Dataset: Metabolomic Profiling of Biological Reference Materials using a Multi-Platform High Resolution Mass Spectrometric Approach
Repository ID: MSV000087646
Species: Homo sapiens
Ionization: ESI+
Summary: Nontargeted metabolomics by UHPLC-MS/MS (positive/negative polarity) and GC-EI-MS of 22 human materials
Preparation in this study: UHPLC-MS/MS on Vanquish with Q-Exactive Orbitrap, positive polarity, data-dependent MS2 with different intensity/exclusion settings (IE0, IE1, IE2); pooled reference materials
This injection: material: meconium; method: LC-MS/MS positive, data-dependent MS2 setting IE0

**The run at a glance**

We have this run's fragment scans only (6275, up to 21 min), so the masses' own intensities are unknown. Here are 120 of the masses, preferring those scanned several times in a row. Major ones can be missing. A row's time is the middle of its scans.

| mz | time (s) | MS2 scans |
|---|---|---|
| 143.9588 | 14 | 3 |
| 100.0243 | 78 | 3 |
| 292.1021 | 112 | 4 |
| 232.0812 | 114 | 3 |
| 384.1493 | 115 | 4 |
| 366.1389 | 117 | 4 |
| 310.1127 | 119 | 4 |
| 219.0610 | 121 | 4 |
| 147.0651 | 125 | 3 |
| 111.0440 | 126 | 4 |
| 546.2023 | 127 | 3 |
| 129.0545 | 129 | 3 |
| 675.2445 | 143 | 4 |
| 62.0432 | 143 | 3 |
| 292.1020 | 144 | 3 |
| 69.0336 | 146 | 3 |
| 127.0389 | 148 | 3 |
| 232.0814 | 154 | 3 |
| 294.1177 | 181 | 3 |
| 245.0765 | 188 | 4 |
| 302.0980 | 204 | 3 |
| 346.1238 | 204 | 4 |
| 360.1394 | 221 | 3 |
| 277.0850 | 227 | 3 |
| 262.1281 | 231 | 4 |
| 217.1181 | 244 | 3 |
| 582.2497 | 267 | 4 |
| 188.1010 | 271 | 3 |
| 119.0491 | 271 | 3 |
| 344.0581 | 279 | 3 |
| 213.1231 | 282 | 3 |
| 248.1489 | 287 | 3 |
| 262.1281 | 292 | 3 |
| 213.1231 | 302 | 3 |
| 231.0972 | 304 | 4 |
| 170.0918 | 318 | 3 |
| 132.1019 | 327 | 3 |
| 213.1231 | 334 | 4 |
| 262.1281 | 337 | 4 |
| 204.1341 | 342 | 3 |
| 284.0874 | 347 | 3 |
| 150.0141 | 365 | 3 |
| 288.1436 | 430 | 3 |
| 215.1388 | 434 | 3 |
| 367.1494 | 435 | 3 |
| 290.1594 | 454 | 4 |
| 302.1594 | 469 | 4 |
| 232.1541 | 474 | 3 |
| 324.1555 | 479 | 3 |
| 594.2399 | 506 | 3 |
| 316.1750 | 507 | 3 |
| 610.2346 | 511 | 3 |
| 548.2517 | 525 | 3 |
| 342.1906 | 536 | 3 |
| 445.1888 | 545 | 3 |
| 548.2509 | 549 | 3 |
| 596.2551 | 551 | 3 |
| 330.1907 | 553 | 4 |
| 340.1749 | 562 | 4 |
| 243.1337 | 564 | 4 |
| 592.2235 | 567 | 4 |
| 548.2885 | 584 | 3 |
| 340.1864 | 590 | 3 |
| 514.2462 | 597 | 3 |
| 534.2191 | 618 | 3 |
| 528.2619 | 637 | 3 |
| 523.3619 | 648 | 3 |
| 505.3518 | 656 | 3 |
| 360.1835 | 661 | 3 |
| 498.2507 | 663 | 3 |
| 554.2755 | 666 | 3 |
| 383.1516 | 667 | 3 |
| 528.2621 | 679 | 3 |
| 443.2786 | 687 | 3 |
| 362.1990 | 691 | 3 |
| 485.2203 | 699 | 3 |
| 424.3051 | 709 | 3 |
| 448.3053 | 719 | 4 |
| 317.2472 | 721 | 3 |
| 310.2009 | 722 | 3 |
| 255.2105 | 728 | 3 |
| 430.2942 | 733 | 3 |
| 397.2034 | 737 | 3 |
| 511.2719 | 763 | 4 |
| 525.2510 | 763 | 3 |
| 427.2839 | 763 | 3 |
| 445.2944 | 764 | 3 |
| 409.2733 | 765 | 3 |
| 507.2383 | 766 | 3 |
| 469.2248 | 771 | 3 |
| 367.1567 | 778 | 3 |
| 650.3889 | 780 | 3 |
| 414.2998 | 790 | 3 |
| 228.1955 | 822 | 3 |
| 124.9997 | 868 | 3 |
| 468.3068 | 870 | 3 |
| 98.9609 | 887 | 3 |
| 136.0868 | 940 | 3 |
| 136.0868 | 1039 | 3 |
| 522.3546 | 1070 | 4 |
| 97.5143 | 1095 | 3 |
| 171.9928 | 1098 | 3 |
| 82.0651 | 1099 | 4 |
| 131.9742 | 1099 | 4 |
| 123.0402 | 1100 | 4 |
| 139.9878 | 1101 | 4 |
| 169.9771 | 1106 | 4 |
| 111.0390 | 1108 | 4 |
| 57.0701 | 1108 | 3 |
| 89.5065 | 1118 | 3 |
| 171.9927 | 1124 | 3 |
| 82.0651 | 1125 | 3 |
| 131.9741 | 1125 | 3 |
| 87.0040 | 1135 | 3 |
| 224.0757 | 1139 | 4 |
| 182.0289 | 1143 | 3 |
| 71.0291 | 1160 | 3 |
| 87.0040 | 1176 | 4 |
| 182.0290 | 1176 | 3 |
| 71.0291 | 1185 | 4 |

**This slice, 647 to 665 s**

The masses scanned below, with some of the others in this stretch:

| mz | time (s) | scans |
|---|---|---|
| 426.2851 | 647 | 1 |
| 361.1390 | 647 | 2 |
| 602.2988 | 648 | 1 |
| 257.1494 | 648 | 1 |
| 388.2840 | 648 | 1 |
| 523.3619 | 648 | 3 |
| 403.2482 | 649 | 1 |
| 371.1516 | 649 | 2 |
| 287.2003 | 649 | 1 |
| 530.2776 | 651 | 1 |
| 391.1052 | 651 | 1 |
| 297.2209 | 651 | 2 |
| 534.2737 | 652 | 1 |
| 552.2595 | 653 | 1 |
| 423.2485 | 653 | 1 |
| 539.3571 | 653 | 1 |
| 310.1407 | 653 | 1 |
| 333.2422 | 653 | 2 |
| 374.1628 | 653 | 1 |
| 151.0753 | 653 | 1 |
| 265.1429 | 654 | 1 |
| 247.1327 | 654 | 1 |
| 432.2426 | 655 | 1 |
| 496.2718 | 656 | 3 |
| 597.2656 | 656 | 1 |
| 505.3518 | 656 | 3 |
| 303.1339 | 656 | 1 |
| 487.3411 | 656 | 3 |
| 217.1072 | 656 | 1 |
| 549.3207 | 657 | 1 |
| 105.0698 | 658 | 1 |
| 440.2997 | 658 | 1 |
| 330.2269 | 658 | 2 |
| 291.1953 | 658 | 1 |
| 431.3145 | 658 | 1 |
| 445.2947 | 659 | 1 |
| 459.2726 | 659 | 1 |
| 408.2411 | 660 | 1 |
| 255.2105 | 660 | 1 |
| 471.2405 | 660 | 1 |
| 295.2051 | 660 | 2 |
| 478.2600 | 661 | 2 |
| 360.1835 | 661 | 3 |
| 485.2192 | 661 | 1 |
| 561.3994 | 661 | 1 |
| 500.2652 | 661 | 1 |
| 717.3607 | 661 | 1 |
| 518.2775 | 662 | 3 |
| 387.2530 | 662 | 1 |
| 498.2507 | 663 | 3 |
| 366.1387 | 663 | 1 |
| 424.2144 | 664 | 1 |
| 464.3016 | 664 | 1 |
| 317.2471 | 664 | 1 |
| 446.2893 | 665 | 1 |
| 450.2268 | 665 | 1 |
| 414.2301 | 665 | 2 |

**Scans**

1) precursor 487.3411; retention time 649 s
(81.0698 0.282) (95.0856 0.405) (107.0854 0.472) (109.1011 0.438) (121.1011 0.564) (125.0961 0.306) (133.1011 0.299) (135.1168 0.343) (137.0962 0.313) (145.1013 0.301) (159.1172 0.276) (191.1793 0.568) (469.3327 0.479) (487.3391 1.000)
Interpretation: The ion is C30H47O5+.
Fragment ions: 487.3391 = C30H47O5+ (precursor); 469.3327 = C30H45O4+ (H2O lost); 191.1793 = C14H23+; 159.1172 = C12H15+; 145.1013 = C11H13+; 137.0962 = C9H13O+; 135.1168 = C10H15+; 133.1011 = C10H13+; 125.0961 = C8H13O+; 121.1011 = C9H13+; 109.1011 = C8H13+; 107.0854 = C8H11+; 95.0856 = C7H11+; 81.0698 = C6H9+

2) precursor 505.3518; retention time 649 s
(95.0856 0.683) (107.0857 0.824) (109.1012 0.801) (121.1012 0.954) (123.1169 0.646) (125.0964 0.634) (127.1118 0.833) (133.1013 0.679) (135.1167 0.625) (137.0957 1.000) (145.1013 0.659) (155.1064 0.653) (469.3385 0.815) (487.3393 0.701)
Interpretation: The ion is C30H49O6+. Another ion of the same compound would help confirm this.
Fragment ions: 155.1064 = C9H15O2+; 145.1013 = C11H13+; 137.0957 = C9H13O+; 135.1167 = C10H15+; 133.1013 = C10H13+; 127.1118 = C8H15O+; 125.0964 = C8H13O+; 123.1169 = C9H15+; 121.1012 = C9H13+; 109.1012 = C8H13+; 107.0857 = C8H11+; 95.0856 = C7H11+

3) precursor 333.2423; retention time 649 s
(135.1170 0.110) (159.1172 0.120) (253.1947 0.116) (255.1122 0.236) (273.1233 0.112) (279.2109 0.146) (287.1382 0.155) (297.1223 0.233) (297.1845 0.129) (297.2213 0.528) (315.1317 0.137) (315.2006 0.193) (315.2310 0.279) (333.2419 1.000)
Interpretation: The ion is C21H33O3+. Likely class: Steroids and steroid derivatives.
Fragment ions: 333.2419 = C21H33O3+ (precursor); 315.2310 = C21H31O2+ (H2O lost); 297.2213 = C21H29O+ (2 H2O lost); 279.2109 = C21H27+ (3 H2O lost); 253.1947 = C19H25+; 159.1172 = C12H15+ (C9H18O3 lost); 135.1170 = C10H15+ (C11H18O3 lost)
Chance of each structure for C21H32O3 [M+H]+: CC(=O)C1CCC2C3CC4OCC5(CCC(O)CC45)C3CCC12C (0.14); Alfaxalone, CC(=O)C1CCC2C3CCC4CC(O)CCC4(C)C3C(=O)CC12C (0.13); CC1OC2C(=O)C3C(CCC4CC(O)CCC43C)C3CCC1C23C (0.07); CC(=O)C1CCC2C3CCC4CCC(O)CC4(C)C3C(=O)CC12C (0.05); something else (0.61)

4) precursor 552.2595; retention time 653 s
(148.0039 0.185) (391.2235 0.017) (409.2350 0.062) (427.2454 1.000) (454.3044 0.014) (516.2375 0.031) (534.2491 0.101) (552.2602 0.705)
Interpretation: C26H43NNaO8S+; most likely C26H43NO8S as [M+Na]+. No structure assigned. Likely class: Steroids and steroid derivatives.
Fragment ions: 552.2602 = C26H43NNaO8S+ (precursor); 534.2491 = C26H41NNaO7S+ (H2O lost); 427.2454 = C24H36NaO5+ (C2H7NO3S lost); 148.0039 = C2H7NNaO3S+
Chance of each structure for C26H43NO8S [M+Na]+: CC(C=CC(=O)NCCS(=O)(=O)O)C1CCC2C3C(O)C(O)C4CC(O)CCC4(C)C3CC(O)C12C (0.15); something else (0.85)

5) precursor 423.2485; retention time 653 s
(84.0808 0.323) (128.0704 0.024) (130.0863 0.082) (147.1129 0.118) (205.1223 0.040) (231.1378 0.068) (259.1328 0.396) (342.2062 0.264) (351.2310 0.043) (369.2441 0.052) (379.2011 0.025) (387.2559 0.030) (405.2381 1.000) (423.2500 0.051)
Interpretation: C22H35N2O6+; most likely C22H34N2O6 as [M+H]+. No structure assigned.
Fragment ions: 423.2500 = C22H35N2O6+ (precursor); 405.2381 = C22H33N2O5+ (H2O lost); 342.2062 = C21H28NO3+; 259.1328 = C16H19O3+ (C6H16N2O3 lost); 231.1378 = C15H19O2+ (C7H16N2O4 lost); 205.1223 = C13H17O2+; 147.1129 = C6H15N2O2+; 130.0863 = C6H12NO2+; 84.0808 = C5H10N+

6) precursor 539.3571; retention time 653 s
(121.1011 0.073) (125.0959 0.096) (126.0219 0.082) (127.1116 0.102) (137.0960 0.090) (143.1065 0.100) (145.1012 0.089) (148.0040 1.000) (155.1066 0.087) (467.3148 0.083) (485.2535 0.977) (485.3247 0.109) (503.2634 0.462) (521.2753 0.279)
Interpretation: Precursor loses 3 H2O to 485.3247. By mass alone: 155.1066 C9H15O2+, 145.1012 C11H13+, 143.1065 C8H15O2+, 137.0960 C9H13O+, 127.1116 C8H15O+, 125.0959 C8H13O+, 121.1011 C9H13+.

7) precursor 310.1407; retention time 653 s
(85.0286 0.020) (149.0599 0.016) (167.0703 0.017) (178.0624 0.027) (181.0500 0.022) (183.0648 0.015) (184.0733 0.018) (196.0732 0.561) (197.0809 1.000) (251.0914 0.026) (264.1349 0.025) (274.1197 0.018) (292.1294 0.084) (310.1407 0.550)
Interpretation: Ion formula probably C17H21NNaO3+.
Fragment ions: 310.1407 = C17H21NNaO3+ (precursor); 197.0809 = C11H12NNaO+•; 196.0732 = C11H11NNaO+ (C6H10O2 lost)

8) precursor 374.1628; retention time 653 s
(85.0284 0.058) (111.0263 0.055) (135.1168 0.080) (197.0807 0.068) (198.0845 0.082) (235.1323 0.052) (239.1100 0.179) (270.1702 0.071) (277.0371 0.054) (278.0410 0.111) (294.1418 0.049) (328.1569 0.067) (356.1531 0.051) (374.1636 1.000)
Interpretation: Ion formula probably C17H28NO6S+.
Fragment ions: 374.1636 = C17H28NO6S+ (precursor); 356.1531 = C17H26NO5S+ (H2O lost); 328.1569 = C16H26NO4S+ (CH2O2 lost); 270.1702 = C14H24NO4+ (C3H4O2S lost); 239.1100 = C13H19O2S+ (C4H9NO4 lost); 235.1323 = C14H19O3+ (C3H9NO3S lost); 197.0807 = C10H13O4+ (C7H15NO2S lost); 135.1168 = C10H15+; 111.0263 = C6H7S+; 85.0284 = C4H5O2+

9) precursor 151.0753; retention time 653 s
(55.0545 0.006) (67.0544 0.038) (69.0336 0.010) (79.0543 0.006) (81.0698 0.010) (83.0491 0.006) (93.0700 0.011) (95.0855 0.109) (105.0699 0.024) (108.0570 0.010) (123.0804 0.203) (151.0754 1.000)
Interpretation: Level 3: related to the [M+H]+ ion of 4-Methylcatechol, Cc1ccc(O)c(O)c1, with +C2H2 (+26.0157 Da). Likely C9H10O2, observed as [M+H]+. Reads as C2H2 more (two carbons and a double bond). The scaffold is a hypothesis.
Fragment ions: 151.0754 = C9H11O2+ (precursor); 123.0804 = C8H11O+ (CO lost); 105.0699 = C8H9+ (CH2O2 lost); 95.0855 = C7H11+ (C2O2 lost); 93.0700 = C7H9+ (C2H2O2 lost); 83.0491 = C5H7O+ (C4H4O lost); 81.0698 = C6H9+ (C3H2O2 lost); 79.0543 = C6H7+ (C3H4O2 lost); 69.0336 = C4H5O+ (C5H6O lost); 67.0544 = C5H7+ (C4H4O2 lost); 55.0545 = C4H7+ (C5H4O2 lost)

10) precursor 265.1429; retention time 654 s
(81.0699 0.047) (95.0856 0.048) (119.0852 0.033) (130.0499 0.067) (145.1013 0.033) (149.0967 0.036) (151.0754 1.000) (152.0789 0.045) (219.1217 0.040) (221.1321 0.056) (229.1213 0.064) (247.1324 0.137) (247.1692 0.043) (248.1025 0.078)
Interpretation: The ion is C15H21O4+.
Fragment ions: 247.1324 = C15H19O3+ (H2O lost); 229.1213 = C15H17O2+ (2 H2O lost); 151.0754 = C9H11O2+ (C6H10O2 lost); 95.0856 = C7H11+ (C8H10O4 lost); 81.0699 = C6H9+ (C9H12O4 lost)

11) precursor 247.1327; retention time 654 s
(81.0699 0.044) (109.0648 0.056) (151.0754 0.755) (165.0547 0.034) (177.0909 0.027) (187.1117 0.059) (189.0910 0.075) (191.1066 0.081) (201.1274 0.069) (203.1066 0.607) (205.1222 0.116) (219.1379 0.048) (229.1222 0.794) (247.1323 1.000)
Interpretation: The ion is C15H19O3+. Likely class: Benzopyrans.
Fragment ions: 247.1323 = C15H19O3+ (precursor); 229.1222 = C15H17O2+ (H2O lost); 219.1379 = C14H19O2+ (CO lost); 205.1222 = C13H17O2+ (C2H2O lost); 203.1066 = C13H15O2+ (C2H4O lost); 201.1274 = C14H17O+ (CH2O2 lost); 191.1066 = C12H15O2+ (C3H4O lost); 189.0910 = C12H13O2+ (C3H6O lost); 187.1117 = C13H15O+ (C2H4O2 lost); 165.0547 = C9H9O3+ (C6H10 lost); 151.0754 = C9H11O2+ (C6H8O lost); 109.0648 = C7H9O+ (C8H10O2 lost); 81.0699 = C6H9+ (C9H10O3 lost)

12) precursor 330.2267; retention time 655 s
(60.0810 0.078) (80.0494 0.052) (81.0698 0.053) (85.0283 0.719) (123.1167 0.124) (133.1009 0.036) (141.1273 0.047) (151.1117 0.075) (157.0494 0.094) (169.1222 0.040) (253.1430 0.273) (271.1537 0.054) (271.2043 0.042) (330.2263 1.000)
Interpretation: Level 3: CAR 10:1;O | C17H31NO5 | [M+H]+.
Fragment ions: 330.2263 = C17H32NO5+ (precursor); 271.1537 = C14H23O5+ (C3H9N lost); 253.1430 = C14H21O4+; 169.1222 = C10H17O2+ (C7H15NO3 lost); 157.0494 = C7H9O4+ (C10H23NO lost); 151.1117 = C10H15O+ (C7H17NO4 lost); 141.1273 = C9H17O+ (C8H15NO4 lost); 133.1009 = C10H13+; 123.1167 = C9H15+; 85.0283 = C4H5O2+; 81.0698 = C6H9+; 80.0494 = C5H6N+; 60.0810 = C3H10N+

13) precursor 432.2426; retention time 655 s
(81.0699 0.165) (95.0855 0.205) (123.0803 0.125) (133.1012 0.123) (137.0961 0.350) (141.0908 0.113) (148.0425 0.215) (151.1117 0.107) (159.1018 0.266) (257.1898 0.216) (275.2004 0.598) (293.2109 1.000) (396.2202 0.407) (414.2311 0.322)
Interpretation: Tentative formulas, best first: C21H38NO6S+ 0.31. By mass alone: 159.1018 C8H15O3+, 151.1117 C10H15O+, 141.0908 C8H13O2+, 137.0961 C9H13O+, 133.1012 C10H13+, 123.0803 C8H11O+, 95.0855 C7H11+, 81.0699 C6H9+.

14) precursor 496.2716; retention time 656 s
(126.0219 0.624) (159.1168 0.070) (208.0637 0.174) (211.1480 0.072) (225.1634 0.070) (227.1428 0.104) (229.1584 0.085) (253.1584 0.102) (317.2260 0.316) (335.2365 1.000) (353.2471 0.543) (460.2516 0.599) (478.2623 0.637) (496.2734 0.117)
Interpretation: The ion is C26H42NO6S+. Likely class: Steroids and steroid derivatives.
Fragment ions: 496.2734 = C26H42NO6S+ (precursor); 478.2623 = C26H40NO5S+ (H2O lost); 460.2516 = C26H38NO4S+ (2 H2O lost); 353.2471 = C24H33O2+; 335.2365 = C24H31O+; 317.2260 = C24H29+; 253.1584 = C18H21O+; 229.1584 = C16H21O+; 227.1428 = C16H19O+; 225.1634 = C17H21+; 211.1480 = C16H19+; 208.0637 = C7H14NO4S+; 159.1168 = C12H15+; 126.0219 = C2H8NO3S+

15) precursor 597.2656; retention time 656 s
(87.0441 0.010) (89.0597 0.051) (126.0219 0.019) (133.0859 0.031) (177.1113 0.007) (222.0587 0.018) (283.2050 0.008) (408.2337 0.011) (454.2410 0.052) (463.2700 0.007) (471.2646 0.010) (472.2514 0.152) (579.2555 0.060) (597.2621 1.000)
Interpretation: Precursor loses H2O to 579.2555. By mass alone: 133.0859 C6H13O3+, 89.0597 C4H9O2+, 87.0441 C4H7O2+. Possible markers: 133.0859 (polyethylene glycol unit), 89.0597 (polyethylene glycol unit).

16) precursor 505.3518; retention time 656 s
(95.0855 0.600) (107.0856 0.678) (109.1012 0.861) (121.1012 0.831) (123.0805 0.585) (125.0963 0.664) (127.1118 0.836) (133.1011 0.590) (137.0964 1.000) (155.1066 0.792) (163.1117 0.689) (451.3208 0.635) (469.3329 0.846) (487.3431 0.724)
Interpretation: The ion is C30H49O6+.
Fragment ions: 487.3431 = C30H47O5+ (H2O lost); 469.3329 = C30H45O4+ (2 H2O lost); 451.3208 = C30H43O3+ (3 H2O lost); 163.1117 = C11H15O+; 155.1066 = C9H15O2+; 137.0964 = C9H13O+; 133.1011 = C10H13+; 127.1118 = C8H15O+; 125.0963 = C8H13O+; 123.0805 = C8H11O+; 121.1012 = C9H13+; 109.1012 = C8H13+; 107.0856 = C8H11+; 95.0855 = C7H11+

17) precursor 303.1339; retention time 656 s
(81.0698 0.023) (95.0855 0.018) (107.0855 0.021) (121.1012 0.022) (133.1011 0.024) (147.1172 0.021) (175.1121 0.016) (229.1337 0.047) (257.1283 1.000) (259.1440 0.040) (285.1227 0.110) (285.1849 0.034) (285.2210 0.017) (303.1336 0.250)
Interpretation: C16H19N2O4+; most likely C16H18N2O4 as [M+H]+. No structure assigned.
Fragment ions: 303.1336 = C16H19N2O4+ (precursor); 285.1227 = C16H17N2O3+ (H2O lost); 259.1440 = C15H19N2O2+ (CO2 lost); 257.1283 = C15H17N2O2+ (CH2O2 lost); 229.1337 = C14H17N2O+ (C2H2O3 lost)
Chance of each structure for C16H18N2O4 [M+H]+: C=CC1=C(C)C(=CC2=C(C)C(CCC(=O)O)C(=O)N2)NC1=O (0.10); CCC1=C(C)C(=O)NC1=CC1=NC(=O)C(CCC(=O)O)=C1C (in silico) (0.07); something else (0.83)

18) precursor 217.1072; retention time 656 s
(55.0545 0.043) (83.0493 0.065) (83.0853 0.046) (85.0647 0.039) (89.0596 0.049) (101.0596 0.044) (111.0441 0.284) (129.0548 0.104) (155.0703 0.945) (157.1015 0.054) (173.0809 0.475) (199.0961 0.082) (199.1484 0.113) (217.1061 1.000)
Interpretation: The ion is C10H17O5+.
Fragment ions: 217.1061 = C10H17O5+ (precursor); 199.0961 = C10H15O4+ (H2O lost); 173.0809 = C8H13O4+ (C2H4O lost); 155.0703 = C8H11O3+ (C2H6O2 lost); 129.0548 = C6H9O3+ (C4H8O2 lost); 111.0441 = C6H7O2+ (C4H10O3 lost); 101.0596 = C5H9O2+ (C5H8O3 lost); 89.0596 = C4H9O2+ (C6H8O3 lost); 85.0647 = C5H9O+ (C5H8O4 lost); 83.0853 = C6H11+ (C4H6O5 lost); 83.0493 = C5H7O+ (C5H10O4 lost); 55.0545 = C4H7+ (C6H10O5 lost)

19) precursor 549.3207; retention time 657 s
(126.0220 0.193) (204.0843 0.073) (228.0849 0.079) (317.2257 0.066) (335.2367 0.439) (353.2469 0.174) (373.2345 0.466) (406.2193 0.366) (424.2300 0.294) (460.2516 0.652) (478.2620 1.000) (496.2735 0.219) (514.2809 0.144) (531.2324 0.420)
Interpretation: C26H49N2O8S+; most likely C26H45NO8S as [M+NH4]+. No structure assigned. Likely class: Steroids and steroid derivatives.
Fragment ions: 514.2809 = C26H44NO7S+ (H2O + NH3 lost); 496.2735 = C26H42NO6S+ (2 H2O + NH3 lost); 478.2620 = C26H40NO5S+; 460.2516 = C26H38NO4S+; 373.2345 = C18H33N2O6+ (C8H16O2S lost); 317.2257 = C16H33N2O2S+; 228.0849 = C14H14NS+; 204.0843 = C12H14NS+; 126.0220 = C2H8NO3S+
Chance of each structure for C26H45NO8S [M+NH4]+: CC(CCC(=O)NCCS(=O)(=O)O)C1CCC2C3C(O)CC4C(O)C(O)CCC4(C)C3CC(O)C12C (0.24); CC(CCC(=O)NCCS(=O)(=O)O)C1CCC2(O)C3C(O)CC4CC(O)CC(O)C4(C)C3CCC12C (0.09); CC(CCC(=O)NCCS(=O)(=O)O)C1CCC2C3C(O)C(O)C4CC(O)CCC4(C)C3CC(O)C12C (in silico) (0.05); something else (0.62)

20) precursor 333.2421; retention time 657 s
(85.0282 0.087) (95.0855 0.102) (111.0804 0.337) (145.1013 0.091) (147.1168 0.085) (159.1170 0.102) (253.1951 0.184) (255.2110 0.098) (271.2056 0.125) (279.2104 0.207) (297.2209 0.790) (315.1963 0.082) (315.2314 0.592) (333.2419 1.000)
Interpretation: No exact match. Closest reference: 9-acetyl-17-hydroxy-10,14-dimethyl-20-oxahexacyclo[11.9.0.0<2,10>.0<4,9>.0<14, 19>.0<19,21>]docosane, CC(=O)C12CCCCC1CC1C3CC4OC45CC(O)CCC5(C)C3CCC12C ([M+H]+ 387.2894), shifted by -54.0470 (-C4H6). Likely C21H32O3, observed as [M+H]+. The link is tentative.
Fragment ions: 333.2419 = C21H33O3+ (precursor); 315.2314 = C21H31O2+ (H2O lost); 297.2209 = C21H29O+ (2 H2O lost); 279.2104 = C21H27+ (3 H2O lost); 271.2056 = C19H27O+ (C2H6O2 lost); 255.2110 = C19H27+ (C2H6O3 lost); 253.1951 = C19H25+; 159.1170 = C12H15+ (C9H18O3 lost); 147.1168 = C11H15+ (C10H18O3 lost); 145.1013 = C11H13+ (C10H20O3 lost); 111.0804 = C7H11O+; 95.0855 = C7H11+

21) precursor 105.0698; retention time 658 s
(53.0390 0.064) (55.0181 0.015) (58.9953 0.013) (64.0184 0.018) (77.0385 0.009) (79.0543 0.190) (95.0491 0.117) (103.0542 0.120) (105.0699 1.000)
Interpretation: The ion is C8H9+.
Fragment ions: 105.0699 = C8H9+ (precursor); 79.0543 = C6H7+ (C2H2 lost); 77.0385 = C6H5+ (C2H4 lost); 53.0390 = C4H5+ (C4H4 lost)

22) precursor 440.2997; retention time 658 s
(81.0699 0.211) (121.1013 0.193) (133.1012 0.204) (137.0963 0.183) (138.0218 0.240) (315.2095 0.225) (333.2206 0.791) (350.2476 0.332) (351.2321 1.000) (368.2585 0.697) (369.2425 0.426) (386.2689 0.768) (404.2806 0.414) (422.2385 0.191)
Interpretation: Ion formula probably C24H42NO6+. This spectrum alone may not be enough to confirm it.
Fragment ions: 404.2806 = C24H38NO4+ (2 H2O lost); 386.2689 = C24H36NO3+ (3 H2O lost); 369.2425 = C24H33O3+; 368.2585 = C24H34NO2+; 351.2321 = C24H31O2+; 350.2476 = C24H32NO+; 137.0963 = C9H13O+; 133.1012 = C10H13+; 121.1013 = C9H13+; 81.0699 = C6H9+

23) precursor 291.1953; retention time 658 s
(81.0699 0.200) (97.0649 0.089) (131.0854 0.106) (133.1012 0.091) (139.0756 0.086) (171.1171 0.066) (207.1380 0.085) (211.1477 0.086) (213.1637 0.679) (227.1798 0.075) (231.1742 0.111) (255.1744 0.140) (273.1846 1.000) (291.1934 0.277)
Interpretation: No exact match. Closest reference: androstanedione, CC12CCC3C(CCC4CC(=O)CCC43C)C1CCC2=O ([M+H]+ 289.2162), shifted by +1.9793 (+O -CH2). So [M+H]+ of C18H26O3. Treat the relationship as a lead only.
Fragment ions: 291.1934 = C18H27O3+ (precursor); 273.1846 = C18H25O2+ (H2O lost); 255.1744 = C18H23O+ (2 H2O lost); 231.1742 = C16H23O+ (C2H4O2 lost); 227.1798 = C17H23+ (CH2O2 + H2O lost); 213.1637 = C16H21+ (C2H6O3 lost); 211.1477 = C16H19+; 171.1171 = C13H15+ (C5H12O3 lost); 133.1012 = C10H13+ (C8H14O3 lost); 131.0854 = C10H11+ (C8H16O3 lost); 97.0649 = C6H9O+ (C12H18O2 lost); 81.0699 = C6H9+

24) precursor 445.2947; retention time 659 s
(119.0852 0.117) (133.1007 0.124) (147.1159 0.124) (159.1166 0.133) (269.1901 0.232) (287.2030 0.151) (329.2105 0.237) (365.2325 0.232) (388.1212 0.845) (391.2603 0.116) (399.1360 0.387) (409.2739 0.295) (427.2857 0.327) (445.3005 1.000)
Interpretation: Precursor loses H2O to 427.2857, 2 H2O to 409.2739. By mass alone: 159.1166 C12H15+, 133.1007 C10H13+, 119.0852 C9H11+.

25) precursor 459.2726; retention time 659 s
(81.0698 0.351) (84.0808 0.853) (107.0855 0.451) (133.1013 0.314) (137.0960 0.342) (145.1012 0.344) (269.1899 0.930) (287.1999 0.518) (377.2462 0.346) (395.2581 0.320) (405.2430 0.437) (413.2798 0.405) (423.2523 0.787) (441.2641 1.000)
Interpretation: Precursor loses 2 H2O to 423.2523, CH2O2 + H2O to 395.2581. By mass alone: 145.1012 C11H13+, 137.0960 C9H13O+, 133.1013 C10H13+, 107.0855 C8H11+, 84.0808 C5H10N+, 81.0698 C6H9+. Possible markers: 84.0808 (lysine or pipecolate immonium).

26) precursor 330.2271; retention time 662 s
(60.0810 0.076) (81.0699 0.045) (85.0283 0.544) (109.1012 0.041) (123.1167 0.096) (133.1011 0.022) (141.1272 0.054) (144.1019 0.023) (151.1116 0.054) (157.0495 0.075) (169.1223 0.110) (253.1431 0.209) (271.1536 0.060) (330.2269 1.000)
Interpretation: [M+H]+ of CAR 10:1;O, C17H31NO5 (rule-based lipid annotation). Only the carbons, unsaturation and extra oxygens of the chain are known.
Fragment ions: 330.2269 = C17H32NO5+ (precursor); 271.1536 = C14H23O5+ (C3H9N lost); 253.1431 = C14H21O4+; 169.1223 = C10H17O2+ (C7H15NO3 lost); 157.0495 = C7H9O4+ (C10H23NO lost); 151.1116 = C10H15O+ (C7H17NO4 lost); 144.1019 = C7H14NO2+ (C10H18O3 lost); 141.1272 = C9H17O+ (C8H15NO4 lost); 133.1011 = C10H13+; 123.1167 = C9H15+; 109.1012 = C8H13+; 85.0283 = C4H5O2+; 81.0699 = C6H9+; 60.0810 = C3H10N+

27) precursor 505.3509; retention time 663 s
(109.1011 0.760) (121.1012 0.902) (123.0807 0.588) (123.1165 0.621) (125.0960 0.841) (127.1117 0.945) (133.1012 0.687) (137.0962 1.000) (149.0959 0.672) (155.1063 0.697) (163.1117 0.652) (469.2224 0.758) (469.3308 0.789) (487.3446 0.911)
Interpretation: The ion is C30H49O6+.
Fragment ions: 469.3308 = C30H45O4+ (2 H2O lost); 163.1117 = C11H15O+; 155.1063 = C9H15O2+; 149.0959 = C10H13O+; 137.0962 = C9H13O+; 133.1012 = C10H13+; 127.1117 = C8H15O+; 125.0960 = C8H13O+; 123.1165 = C9H15+; 123.0807 = C8H11O+; 121.1012 = C9H13+; 109.1011 = C8H13+

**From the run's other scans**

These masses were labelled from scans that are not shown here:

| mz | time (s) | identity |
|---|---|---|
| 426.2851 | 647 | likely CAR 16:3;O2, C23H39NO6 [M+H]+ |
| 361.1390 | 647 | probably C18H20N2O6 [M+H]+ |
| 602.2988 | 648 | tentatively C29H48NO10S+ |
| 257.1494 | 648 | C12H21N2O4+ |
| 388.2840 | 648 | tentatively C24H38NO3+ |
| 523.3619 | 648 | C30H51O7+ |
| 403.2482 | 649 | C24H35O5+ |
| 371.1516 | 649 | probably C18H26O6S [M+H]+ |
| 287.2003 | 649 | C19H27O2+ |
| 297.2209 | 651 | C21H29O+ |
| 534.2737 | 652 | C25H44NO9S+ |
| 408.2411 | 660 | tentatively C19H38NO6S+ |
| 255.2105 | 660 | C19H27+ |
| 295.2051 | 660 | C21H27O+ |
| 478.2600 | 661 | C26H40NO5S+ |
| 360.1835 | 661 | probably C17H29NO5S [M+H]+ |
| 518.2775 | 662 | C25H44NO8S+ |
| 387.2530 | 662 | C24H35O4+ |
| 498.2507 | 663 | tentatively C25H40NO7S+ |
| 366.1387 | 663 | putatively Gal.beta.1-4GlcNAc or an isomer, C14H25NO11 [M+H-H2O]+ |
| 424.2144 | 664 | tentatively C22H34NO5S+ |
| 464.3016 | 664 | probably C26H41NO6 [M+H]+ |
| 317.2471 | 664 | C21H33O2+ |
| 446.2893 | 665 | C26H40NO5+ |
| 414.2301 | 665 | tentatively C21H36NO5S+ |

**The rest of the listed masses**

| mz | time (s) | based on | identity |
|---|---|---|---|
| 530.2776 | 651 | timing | probably [M+H]+ of the molecule that gives 552.2595 (C26H43NO8S) |
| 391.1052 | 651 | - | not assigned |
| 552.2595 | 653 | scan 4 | probably C26H43NO8S [M+Na]+ |
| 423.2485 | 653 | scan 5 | probably C22H34N2O6 [M+H]+ |
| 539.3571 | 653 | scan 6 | not assigned |
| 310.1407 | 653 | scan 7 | tentatively C17H21NNaO3+ |
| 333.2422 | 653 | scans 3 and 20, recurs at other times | probably C21H32O3 [M+H]+ (perhaps background, or a peak's tail) |
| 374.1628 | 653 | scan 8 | tentatively C17H28NO6S+ |
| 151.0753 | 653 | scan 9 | probably C9H10O2 [M+H]+ |
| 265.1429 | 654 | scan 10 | C15H21O4+ |
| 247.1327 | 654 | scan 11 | C15H19O3+ |
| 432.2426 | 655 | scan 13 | not assigned |
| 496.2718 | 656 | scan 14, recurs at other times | C26H42NO6S+ (perhaps background, or a peak's tail) |
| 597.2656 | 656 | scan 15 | not assigned |
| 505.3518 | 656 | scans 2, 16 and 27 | probably C30H49O6+ |
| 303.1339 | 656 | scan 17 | probably C16H18N2O4 [M+H]+ |
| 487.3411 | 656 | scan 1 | C30H47O5+ |
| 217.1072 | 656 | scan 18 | C10H17O5+ |
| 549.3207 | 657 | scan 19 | probably C26H45NO8S [M+NH4]+ |
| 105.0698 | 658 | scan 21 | C8H9+ |
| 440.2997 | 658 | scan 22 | tentatively C24H42NO6+ |
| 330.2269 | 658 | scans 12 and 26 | CAR 10:1;O, C17H31NO5 [M+H]+ |
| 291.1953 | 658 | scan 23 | probably C18H26O3 [M+H]+ |
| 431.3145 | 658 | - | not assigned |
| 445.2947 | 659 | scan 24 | not assigned |
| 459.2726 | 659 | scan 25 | not assigned |
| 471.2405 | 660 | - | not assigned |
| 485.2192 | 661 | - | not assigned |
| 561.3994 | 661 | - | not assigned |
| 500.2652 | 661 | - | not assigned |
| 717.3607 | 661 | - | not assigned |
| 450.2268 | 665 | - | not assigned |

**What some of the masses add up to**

- At 653 s, 2 masses probably come from one molecule, C26H43NO8S: 552.2595 [M+Na]+ and 530.2776 [M+H]+.